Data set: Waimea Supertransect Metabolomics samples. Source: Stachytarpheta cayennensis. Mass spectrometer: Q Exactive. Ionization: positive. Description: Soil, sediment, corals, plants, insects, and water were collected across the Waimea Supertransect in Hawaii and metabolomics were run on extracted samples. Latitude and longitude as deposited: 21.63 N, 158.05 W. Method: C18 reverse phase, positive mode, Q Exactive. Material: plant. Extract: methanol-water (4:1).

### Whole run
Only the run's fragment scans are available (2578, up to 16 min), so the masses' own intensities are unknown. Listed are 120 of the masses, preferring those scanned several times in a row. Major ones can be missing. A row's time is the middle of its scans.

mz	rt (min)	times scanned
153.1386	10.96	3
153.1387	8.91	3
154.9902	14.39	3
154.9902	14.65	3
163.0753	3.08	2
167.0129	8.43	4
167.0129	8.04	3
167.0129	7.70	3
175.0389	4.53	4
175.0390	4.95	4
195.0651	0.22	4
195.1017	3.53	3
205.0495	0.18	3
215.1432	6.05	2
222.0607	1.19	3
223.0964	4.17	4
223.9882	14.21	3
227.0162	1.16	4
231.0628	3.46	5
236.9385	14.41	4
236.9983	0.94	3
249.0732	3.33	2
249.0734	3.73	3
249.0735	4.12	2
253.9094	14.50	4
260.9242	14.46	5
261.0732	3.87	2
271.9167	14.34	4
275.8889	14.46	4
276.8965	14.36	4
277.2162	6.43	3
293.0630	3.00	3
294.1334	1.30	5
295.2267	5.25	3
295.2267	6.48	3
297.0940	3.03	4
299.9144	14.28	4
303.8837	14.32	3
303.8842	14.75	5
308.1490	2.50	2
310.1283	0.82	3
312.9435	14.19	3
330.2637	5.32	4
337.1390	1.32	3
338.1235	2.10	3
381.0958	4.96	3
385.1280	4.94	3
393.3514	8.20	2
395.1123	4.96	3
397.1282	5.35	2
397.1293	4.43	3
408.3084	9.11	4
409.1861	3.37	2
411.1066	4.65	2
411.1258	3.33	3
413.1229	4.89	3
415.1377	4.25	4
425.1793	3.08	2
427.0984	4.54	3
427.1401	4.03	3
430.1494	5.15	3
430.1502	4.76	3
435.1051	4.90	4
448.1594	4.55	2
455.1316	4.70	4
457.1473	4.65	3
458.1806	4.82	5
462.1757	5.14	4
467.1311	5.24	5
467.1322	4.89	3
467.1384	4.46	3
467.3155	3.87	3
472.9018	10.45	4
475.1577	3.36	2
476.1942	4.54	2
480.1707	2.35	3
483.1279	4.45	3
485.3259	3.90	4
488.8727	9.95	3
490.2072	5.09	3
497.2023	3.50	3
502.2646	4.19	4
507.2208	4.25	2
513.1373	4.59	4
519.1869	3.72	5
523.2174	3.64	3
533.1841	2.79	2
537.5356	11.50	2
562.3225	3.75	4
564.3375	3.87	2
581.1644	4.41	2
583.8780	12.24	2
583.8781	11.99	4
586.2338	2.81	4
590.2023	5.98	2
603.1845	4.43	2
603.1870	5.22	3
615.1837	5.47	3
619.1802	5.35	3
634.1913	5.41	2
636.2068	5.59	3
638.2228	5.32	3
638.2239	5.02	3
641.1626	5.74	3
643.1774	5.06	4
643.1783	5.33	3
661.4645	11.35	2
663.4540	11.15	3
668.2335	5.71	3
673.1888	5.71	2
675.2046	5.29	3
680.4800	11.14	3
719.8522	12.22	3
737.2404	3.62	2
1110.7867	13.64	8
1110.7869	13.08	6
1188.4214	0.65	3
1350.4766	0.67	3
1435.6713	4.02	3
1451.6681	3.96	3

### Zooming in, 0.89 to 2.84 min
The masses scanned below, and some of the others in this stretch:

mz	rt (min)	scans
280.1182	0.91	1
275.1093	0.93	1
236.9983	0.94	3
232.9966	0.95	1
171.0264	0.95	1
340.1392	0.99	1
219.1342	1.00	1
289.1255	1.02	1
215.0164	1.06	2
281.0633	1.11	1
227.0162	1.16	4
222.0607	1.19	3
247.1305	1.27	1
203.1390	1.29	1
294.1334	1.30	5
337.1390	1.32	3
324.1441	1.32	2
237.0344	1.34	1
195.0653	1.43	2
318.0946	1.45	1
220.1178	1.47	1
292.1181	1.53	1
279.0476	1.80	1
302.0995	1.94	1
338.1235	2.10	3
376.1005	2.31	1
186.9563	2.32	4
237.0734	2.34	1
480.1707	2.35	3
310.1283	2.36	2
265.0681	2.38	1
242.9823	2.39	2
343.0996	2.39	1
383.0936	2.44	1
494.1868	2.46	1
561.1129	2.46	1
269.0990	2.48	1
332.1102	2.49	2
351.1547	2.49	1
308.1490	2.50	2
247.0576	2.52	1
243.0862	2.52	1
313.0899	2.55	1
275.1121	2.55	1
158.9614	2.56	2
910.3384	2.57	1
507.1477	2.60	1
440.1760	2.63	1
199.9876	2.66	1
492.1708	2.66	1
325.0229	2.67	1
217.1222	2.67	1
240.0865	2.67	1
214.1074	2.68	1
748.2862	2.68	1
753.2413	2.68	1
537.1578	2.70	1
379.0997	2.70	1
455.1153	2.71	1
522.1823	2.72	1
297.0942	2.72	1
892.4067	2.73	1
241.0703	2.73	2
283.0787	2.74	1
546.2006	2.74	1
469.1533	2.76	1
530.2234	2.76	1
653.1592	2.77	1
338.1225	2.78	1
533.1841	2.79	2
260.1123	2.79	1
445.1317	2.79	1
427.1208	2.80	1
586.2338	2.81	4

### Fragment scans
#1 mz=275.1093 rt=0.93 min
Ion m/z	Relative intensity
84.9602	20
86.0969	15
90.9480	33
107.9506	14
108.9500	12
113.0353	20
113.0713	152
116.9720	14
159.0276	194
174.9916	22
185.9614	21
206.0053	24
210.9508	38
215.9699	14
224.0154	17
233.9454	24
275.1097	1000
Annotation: Tentative composition C10H20NaO7+. Another ion of the same compound would help confirm this.

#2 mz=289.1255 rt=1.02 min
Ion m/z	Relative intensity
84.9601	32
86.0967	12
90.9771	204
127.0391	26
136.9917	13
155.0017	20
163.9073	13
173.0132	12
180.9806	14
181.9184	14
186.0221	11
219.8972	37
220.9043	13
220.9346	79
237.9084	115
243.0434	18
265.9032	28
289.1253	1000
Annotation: Small ions: 86.0967 C5H12N+.

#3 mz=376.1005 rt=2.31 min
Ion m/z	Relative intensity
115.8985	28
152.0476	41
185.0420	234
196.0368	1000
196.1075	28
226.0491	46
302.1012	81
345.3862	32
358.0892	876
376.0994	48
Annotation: Tentative composition C16H19NNaO8+.
Chance of each structure for C16H19NO8 [M+Na]+: O=C(O)C(O)c1cn(C2OC(CO)C(O)C(O)C2O)c2ccccc12 (in silico), p=0.16; not listed, p=0.84
Annotated peaks: 152.0476 = C9H7NNa+; 185.0420 = C6H10NaO5+; 196.0368 = C10H7NNaO2+; 302.1012 = C14H17NNaO5+ loss of C2H2O3; 376.0994 = C16H19NNaO8+ precursor

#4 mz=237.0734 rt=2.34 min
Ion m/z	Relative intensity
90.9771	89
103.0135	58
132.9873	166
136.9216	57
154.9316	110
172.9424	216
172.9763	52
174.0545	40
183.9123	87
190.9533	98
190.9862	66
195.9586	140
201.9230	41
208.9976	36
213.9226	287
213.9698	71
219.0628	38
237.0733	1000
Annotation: Reads as inorganic or metal-containing ion.

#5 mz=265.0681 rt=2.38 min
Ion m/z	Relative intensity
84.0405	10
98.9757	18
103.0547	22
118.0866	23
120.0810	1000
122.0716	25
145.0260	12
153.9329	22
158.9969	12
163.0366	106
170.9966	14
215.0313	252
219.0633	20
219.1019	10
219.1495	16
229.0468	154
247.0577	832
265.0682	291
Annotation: Candidate ion formulas, none certain: C9H17N2O3S2+ 0.11. Mass differences fit H2O to 247.0577, 2 H2O to 229.0468.

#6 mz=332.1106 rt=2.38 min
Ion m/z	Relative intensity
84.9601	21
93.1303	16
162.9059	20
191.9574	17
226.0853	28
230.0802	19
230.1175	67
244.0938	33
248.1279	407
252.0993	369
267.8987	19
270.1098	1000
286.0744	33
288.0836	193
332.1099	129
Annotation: Tentative composition C15H19NNaO6+.
Annotated peaks: 230.1175 = C14H16NO2+; 248.1279 = C14H18NO3+ loss of CHNaO3; 252.0993 = C14H15NNaO2+ loss of CH4O4; 270.1098 = C14H17NNaO3+ loss of CH2O3; 332.1099 = C15H19NNaO6+ precursor

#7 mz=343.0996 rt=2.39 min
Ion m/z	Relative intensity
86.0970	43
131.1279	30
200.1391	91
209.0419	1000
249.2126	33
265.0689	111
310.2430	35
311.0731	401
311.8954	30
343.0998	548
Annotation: C13H20NaO9+; most likely C13H20O9 as [M+Na]+. No structure assigned.
Chance of each structure for C13H20O9 [M+Na]+: COC1OC(CO)C(OC(C)=O)C(OC(C)=O)C1OC(C)=O, p=0.07; COC1OC(COC(C)=O)C(O)C(OC(C)=O)C1OC(C)=O, p=0.05; COC1(C(C)=O)OC(CO)C(O)C(O)C1(OC(C)=O)C(C)=O, p=0.04; not listed, p=0.84
Annotated peaks: 209.0419 = C8H10NaO5+; 265.0689 = C11H14NaO6+ loss of C2H6O3; 343.0998 = C13H20NaO9+ precursor

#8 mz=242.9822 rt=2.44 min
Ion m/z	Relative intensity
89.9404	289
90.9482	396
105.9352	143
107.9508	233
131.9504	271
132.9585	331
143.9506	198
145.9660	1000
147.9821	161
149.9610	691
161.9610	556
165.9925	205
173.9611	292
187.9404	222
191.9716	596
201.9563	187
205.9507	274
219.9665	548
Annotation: Reads as inorganic or metal-containing ion.

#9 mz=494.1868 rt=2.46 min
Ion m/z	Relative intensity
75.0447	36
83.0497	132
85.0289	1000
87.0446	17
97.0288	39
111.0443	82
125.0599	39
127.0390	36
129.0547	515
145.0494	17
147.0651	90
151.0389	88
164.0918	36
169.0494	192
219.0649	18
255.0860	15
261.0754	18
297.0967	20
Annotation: [M+NH4]+ of C20H28O13; a weak lead is COc1cc(C(=O)O)ccc1OC1OC(CO)C(O)C(O)C1OC1OC(C)C(O)C(O)C1O or something close to it. Class: Tannins.
Annotated peaks: 83.0497 = C5H7O+; 85.0289 = C4H5O2+; 111.0443 = C6H7O2+; 129.0547 = C6H9O3+; 147.0651 = C6H11O4+; 151.0389 = C8H7O3+; 169.0494 = C8H9O4+

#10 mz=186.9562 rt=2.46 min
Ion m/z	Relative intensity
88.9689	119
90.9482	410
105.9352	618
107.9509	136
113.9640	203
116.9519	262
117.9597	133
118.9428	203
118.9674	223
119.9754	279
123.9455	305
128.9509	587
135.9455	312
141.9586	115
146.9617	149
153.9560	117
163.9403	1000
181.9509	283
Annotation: Reads as inorganic or metal-containing ion.

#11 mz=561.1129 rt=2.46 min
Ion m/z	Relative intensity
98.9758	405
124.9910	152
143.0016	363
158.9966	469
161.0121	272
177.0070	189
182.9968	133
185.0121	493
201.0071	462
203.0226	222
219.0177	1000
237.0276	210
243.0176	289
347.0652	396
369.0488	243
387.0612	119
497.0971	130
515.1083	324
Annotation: Mass differences fit CH2O2 to 515.1083, CH2O2 + H2O to 497.0971.

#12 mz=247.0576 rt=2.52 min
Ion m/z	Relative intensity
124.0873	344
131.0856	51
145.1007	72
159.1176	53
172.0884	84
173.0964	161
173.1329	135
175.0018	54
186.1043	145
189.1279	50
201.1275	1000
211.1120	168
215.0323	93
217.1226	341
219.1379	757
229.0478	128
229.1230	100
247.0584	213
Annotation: Ion formula C11H12NaO5+; adduct and structure open. Another ion of the same compound would help confirm this. Much of the strong signal is not assigned to this ion.

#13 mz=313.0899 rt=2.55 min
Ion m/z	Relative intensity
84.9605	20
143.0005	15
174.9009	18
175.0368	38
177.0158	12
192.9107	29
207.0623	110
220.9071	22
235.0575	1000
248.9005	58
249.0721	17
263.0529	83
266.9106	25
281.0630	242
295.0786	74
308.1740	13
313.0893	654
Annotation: No annotation.

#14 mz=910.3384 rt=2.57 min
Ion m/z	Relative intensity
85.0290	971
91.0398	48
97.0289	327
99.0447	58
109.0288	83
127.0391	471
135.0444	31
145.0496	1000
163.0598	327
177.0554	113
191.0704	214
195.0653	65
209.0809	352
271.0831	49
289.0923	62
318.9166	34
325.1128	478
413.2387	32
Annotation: C35H60NO26+; most likely C35H56O26 as [M+NH4]+. No structure assigned.
Annotated peaks: 85.0290 = C4H5O2+; 91.0398 = C3H7O3+; 97.0289 = C5H5O2+; 99.0447 = C5H7O2+; 109.0288 = C6H5O2+; 127.0391 = C6H7O3+; 145.0496 = C6H9O4+; 163.0598 = C6H11O5+; 177.0554 = C10H9O3+; 191.0704 = C11H11O3+; 195.0653 = C10H11O4+; 209.0809 = C11H13O4+; 289.0923 = C12H17O8+; 325.1128 = C12H21O10+

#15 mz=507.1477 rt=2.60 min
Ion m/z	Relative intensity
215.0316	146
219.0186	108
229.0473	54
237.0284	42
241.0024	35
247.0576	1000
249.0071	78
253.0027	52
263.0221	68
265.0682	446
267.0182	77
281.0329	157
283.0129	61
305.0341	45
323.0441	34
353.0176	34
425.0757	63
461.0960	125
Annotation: Tentative composition C22H28NaO12+. Another ion of the same compound would help confirm this.
Annotated peaks: 215.0316 = C10H8NaO4+; 229.0473 = C11H10NaO4+; 247.0576 = C11H12NaO5+; 265.0682 = C11H14NaO6+

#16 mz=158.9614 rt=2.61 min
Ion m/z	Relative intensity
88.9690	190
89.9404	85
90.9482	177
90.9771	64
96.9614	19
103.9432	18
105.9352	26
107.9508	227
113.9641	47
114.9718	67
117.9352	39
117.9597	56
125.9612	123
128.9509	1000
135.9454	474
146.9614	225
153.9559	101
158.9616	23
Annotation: Reads as salt cluster ion.

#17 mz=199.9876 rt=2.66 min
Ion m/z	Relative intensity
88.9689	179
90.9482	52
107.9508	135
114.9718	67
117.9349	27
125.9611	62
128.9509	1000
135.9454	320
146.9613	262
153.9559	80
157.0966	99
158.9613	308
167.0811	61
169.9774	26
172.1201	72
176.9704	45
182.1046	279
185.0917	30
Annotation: Reads as inorganic or metal-containing ion.

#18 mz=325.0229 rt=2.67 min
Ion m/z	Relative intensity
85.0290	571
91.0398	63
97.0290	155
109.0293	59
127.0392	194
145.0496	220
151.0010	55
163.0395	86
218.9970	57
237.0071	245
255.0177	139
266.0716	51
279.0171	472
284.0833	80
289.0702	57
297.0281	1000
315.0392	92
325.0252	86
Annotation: Candidate ion formulas, none certain: C10H13O10S+ 0.65. Top candidate: [M+H]+ of C10H12O10S. If C10H13O10S+: assigned ions: 297.0281 C9H13O9S+, 279.0171 C9H11O8S+, 255.0177 C7H11O8S+, 237.0071 C7H9O7S+, 218.9970 C7H7O6S+, 163.0395 C9H7O3+, 145.0496 C6H9O4+, 127.0392 C6H7O3+, 109.0293 C6H5O2+, 97.0290 C5H5O2+, 91.0398 C3H7O3+, 85.0290 C4H5O2+. Mass differences fit CO to 297.0281, CH2O2 to 279.0171.

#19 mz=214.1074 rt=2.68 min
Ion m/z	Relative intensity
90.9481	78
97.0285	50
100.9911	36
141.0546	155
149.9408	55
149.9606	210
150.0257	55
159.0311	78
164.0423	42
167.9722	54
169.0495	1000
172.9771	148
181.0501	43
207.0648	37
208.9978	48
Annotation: Tentative composition C10H16NO4+.
Annotated peaks: 97.0285 = C5H5O2+; 141.0546 = C7H9O3+ loss of C3H7NO; 169.0495 = C8H9O4+ loss of C2H7N

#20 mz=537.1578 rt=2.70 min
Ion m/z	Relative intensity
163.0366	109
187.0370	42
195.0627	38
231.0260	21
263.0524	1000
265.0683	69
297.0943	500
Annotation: C23H30NaO13+; most likely C23H30O13 as [M+Na]+. No structure assigned.
Annotated peaks: 163.0366 = C7H8NaO3+; 187.0370 = C9H8NaO3+; 263.0524 = C11H12NaO6+; 265.0683 = C11H14NaO6+; 297.0943 = C12H18NaO7+

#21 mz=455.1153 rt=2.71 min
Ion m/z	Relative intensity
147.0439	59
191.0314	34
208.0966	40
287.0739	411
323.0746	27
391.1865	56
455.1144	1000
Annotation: Ion formula C18H24NaO12+; adduct and structure open. This scan alone may not settle the call.
Chance of each structure for C18H24O12 [M+Na]+: COC(=O)c1cc(OC2OCC(O)C(OC3OCC(O)(CO)C3O)C2O)ccc1O, p=0.20; not listed, p=0.80
Annotated peaks: 147.0439 = C9H7O2+; 191.0314 = C8H8NaO4+; 287.0739 = C10H16NaO8+; 323.0746 = C13H16NaO8+; 455.1144 = C18H24NaO12+ precursor

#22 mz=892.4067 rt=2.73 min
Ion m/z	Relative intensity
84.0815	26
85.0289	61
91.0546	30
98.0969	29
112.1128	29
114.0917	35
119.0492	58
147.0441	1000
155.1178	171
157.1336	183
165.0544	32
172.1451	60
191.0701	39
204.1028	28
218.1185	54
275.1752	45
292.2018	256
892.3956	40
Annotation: Tentative composition C43H62N3O17+.
Annotated peaks: 85.0289 = C4H5O2+; 119.0492 = C8H7O+; 147.0441 = C9H7O2+; 155.1178 = C8H15N2O+; 157.1336 = C8H17N2O+; 172.1451 = C8H18N3O+; 218.1185 = C13H16NO2+; 275.1752 = C16H23N2O2+; 292.2018 = C16H26N3O2+

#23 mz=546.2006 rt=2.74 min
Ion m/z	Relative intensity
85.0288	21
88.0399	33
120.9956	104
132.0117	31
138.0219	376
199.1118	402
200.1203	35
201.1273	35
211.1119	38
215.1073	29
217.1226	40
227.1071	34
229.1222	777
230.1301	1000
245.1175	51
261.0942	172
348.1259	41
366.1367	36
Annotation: Candidate ion formulas, none certain: C24H36NO11S+ 0.33.

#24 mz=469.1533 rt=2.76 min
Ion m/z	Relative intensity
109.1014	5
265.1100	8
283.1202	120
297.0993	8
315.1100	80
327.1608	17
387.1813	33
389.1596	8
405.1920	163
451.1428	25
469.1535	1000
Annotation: Candidate ion formulas, none certain: C23H25N4O5S+ 0.14. Mass differences fit H2O to 451.1428.

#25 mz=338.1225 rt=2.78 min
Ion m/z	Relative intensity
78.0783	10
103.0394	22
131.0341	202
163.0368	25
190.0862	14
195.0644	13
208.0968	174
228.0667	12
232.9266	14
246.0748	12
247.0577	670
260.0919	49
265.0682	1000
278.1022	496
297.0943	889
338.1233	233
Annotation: Mass differences fit C2H4O2 to 278.1022. Small ions: 131.0341 C5H7O4+.

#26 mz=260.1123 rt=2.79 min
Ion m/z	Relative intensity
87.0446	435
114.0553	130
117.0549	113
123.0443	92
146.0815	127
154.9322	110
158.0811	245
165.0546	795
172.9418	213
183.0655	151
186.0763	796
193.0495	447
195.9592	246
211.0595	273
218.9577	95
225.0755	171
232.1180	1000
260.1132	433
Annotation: Tentative composition C11H18NO6+. This scan alone may not settle the call.
Annotated peaks: 87.0446 = C4H7O2+; 114.0553 = C5H8NO2+; 117.0549 = C5H9O3+; 123.0443 = C7H7O2+; 146.0815 = C6H12NO3+; 158.0811 = C7H12NO3+; 165.0546 = C9H9O3+; 183.0655 = C9H11O4+ loss of C2H7NO2; 186.0763 = C8H12NO4+ loss of C3H6O2; 193.0495 = C10H9O4+; 225.0755 = C11H13O5+ loss of H2O + NH3; 232.1180 = C10H18NO5+ loss of CO; 260.1132 = C11H18NO6+ precursor

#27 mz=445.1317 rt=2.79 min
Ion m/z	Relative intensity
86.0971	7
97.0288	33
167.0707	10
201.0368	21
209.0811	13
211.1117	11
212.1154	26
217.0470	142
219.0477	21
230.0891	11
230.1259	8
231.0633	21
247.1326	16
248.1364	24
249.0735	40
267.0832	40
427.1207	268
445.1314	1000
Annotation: C17H26NaO12+; most likely C17H26O12 as [M+Na]+. No structure assigned.

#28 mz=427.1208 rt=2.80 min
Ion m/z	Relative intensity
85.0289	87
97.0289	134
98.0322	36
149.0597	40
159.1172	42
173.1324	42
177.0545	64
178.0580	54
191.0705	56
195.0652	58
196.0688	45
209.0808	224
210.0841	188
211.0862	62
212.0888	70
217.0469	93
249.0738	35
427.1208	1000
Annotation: Reads as calcium adduct ion (CaC17H27N2O6S+).

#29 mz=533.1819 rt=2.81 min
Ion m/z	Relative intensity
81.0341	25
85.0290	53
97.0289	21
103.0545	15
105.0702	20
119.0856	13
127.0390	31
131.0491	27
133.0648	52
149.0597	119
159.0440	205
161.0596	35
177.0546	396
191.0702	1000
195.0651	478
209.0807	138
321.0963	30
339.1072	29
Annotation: Candidate ion formulas, none certain: C30H29O9+ 0.18. Small ions: 85.0290 C4H5O2+.

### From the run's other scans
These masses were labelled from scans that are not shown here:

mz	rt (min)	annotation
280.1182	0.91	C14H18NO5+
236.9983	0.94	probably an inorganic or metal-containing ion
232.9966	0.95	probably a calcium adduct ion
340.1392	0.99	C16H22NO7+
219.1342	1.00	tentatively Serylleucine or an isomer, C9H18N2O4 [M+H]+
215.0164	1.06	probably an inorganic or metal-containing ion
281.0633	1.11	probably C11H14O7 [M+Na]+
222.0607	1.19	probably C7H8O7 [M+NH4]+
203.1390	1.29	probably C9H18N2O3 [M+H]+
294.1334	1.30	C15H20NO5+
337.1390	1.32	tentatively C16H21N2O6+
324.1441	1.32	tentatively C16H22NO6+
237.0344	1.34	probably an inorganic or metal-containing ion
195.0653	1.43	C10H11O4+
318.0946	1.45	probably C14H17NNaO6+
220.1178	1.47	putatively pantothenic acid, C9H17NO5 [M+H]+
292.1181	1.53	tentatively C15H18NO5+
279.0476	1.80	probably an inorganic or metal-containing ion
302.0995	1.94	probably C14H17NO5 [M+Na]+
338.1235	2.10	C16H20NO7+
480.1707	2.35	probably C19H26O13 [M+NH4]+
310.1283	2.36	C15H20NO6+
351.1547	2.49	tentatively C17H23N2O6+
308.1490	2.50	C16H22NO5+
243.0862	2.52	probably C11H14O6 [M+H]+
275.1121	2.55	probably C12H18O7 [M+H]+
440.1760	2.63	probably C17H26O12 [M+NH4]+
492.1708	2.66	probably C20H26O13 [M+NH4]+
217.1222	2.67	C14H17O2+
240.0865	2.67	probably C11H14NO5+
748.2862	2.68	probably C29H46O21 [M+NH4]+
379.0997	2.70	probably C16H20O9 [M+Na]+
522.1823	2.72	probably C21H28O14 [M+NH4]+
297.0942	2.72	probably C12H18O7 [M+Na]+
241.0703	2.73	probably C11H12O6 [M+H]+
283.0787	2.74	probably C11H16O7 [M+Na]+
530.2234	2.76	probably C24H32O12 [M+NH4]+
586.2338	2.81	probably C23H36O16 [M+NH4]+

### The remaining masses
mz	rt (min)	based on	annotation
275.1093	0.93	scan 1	tentatively C10H20NaO7+
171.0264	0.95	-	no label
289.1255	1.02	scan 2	no label
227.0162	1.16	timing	probably [M+Na]+ of the molecule that gives 222.0607 (C7H8O7)
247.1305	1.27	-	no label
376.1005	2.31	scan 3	tentatively C16H19NNaO8+
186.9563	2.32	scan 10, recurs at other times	probably an inorganic or metal-containing ion (perhaps background, or a peak's tail)
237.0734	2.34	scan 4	probably an inorganic or metal-containing ion
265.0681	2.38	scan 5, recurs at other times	no label (perhaps background, or a peak's tail)
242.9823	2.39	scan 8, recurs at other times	probably an inorganic or metal-containing ion (perhaps background, or a peak's tail)
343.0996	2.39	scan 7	probably C13H20O9 [M+Na]+
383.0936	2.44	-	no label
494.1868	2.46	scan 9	tentatively COc1cc(C(=O)O)ccc1OC1OC(CO)C(O)C(O)C1OC1OC(C)C(O)C(O)C1O or an isomer, C20H28O13 [M+NH4]+
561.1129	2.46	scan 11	no label
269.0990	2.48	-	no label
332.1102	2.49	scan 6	tentatively C15H19NNaO6+
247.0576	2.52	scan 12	probably C11H12NaO5+ (the spectrum may be mixed)
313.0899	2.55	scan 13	no label
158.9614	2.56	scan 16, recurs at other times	probably a salt cluster ion (perhaps background, or a peak's tail)
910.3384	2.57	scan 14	probably C35H56O26 [M+NH4]+
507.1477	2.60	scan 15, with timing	probably [2M+Na]+ of the molecule that gives 243.0862 (C11H14O6)
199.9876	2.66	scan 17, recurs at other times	probably an inorganic or metal-containing ion (perhaps background, or a peak's tail)
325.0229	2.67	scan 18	no label
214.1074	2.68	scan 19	tentatively C10H16NO4+
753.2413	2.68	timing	probably [M+Na]+ of the molecule that gives 748.2862 (C29H46O21)
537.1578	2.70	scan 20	probably C23H30O13 [M+Na]+
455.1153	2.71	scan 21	probably C18H24NaO12+
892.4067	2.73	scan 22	tentatively C43H62N3O17+
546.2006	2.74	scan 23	no label
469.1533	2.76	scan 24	no label
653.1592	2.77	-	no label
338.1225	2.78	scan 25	no label
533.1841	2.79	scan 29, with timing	probably [M+H-2H2O]+ of the molecule that gives 586.2338 (C23H36O16)
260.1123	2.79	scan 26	tentatively C11H18NO6+
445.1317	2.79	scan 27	probably C17H26O12 [M+Na]+
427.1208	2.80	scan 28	probably a calcium adduct ion

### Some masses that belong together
- At 1.19 min, 2 masses probably come from one molecule, C7H8O7: 222.0607 [M+NH4]+ and 227.0162 [M+Na]+.
- At 2.52 min, 2 masses probably come from one molecule, C11H14O6: 243.0862 [M+H]+ and 507.1477 [2M+Na]+.
- At 2.68 min, 2 masses probably come from one molecule, C29H46O21: 748.2862 [M+NH4]+ and 753.2413 [M+Na]+.
- At 2.81 min, 2 masses probably come from one molecule, C23H36O16: 586.2338 [M+NH4]+ and 533.1841 [M+H-2H2O]+.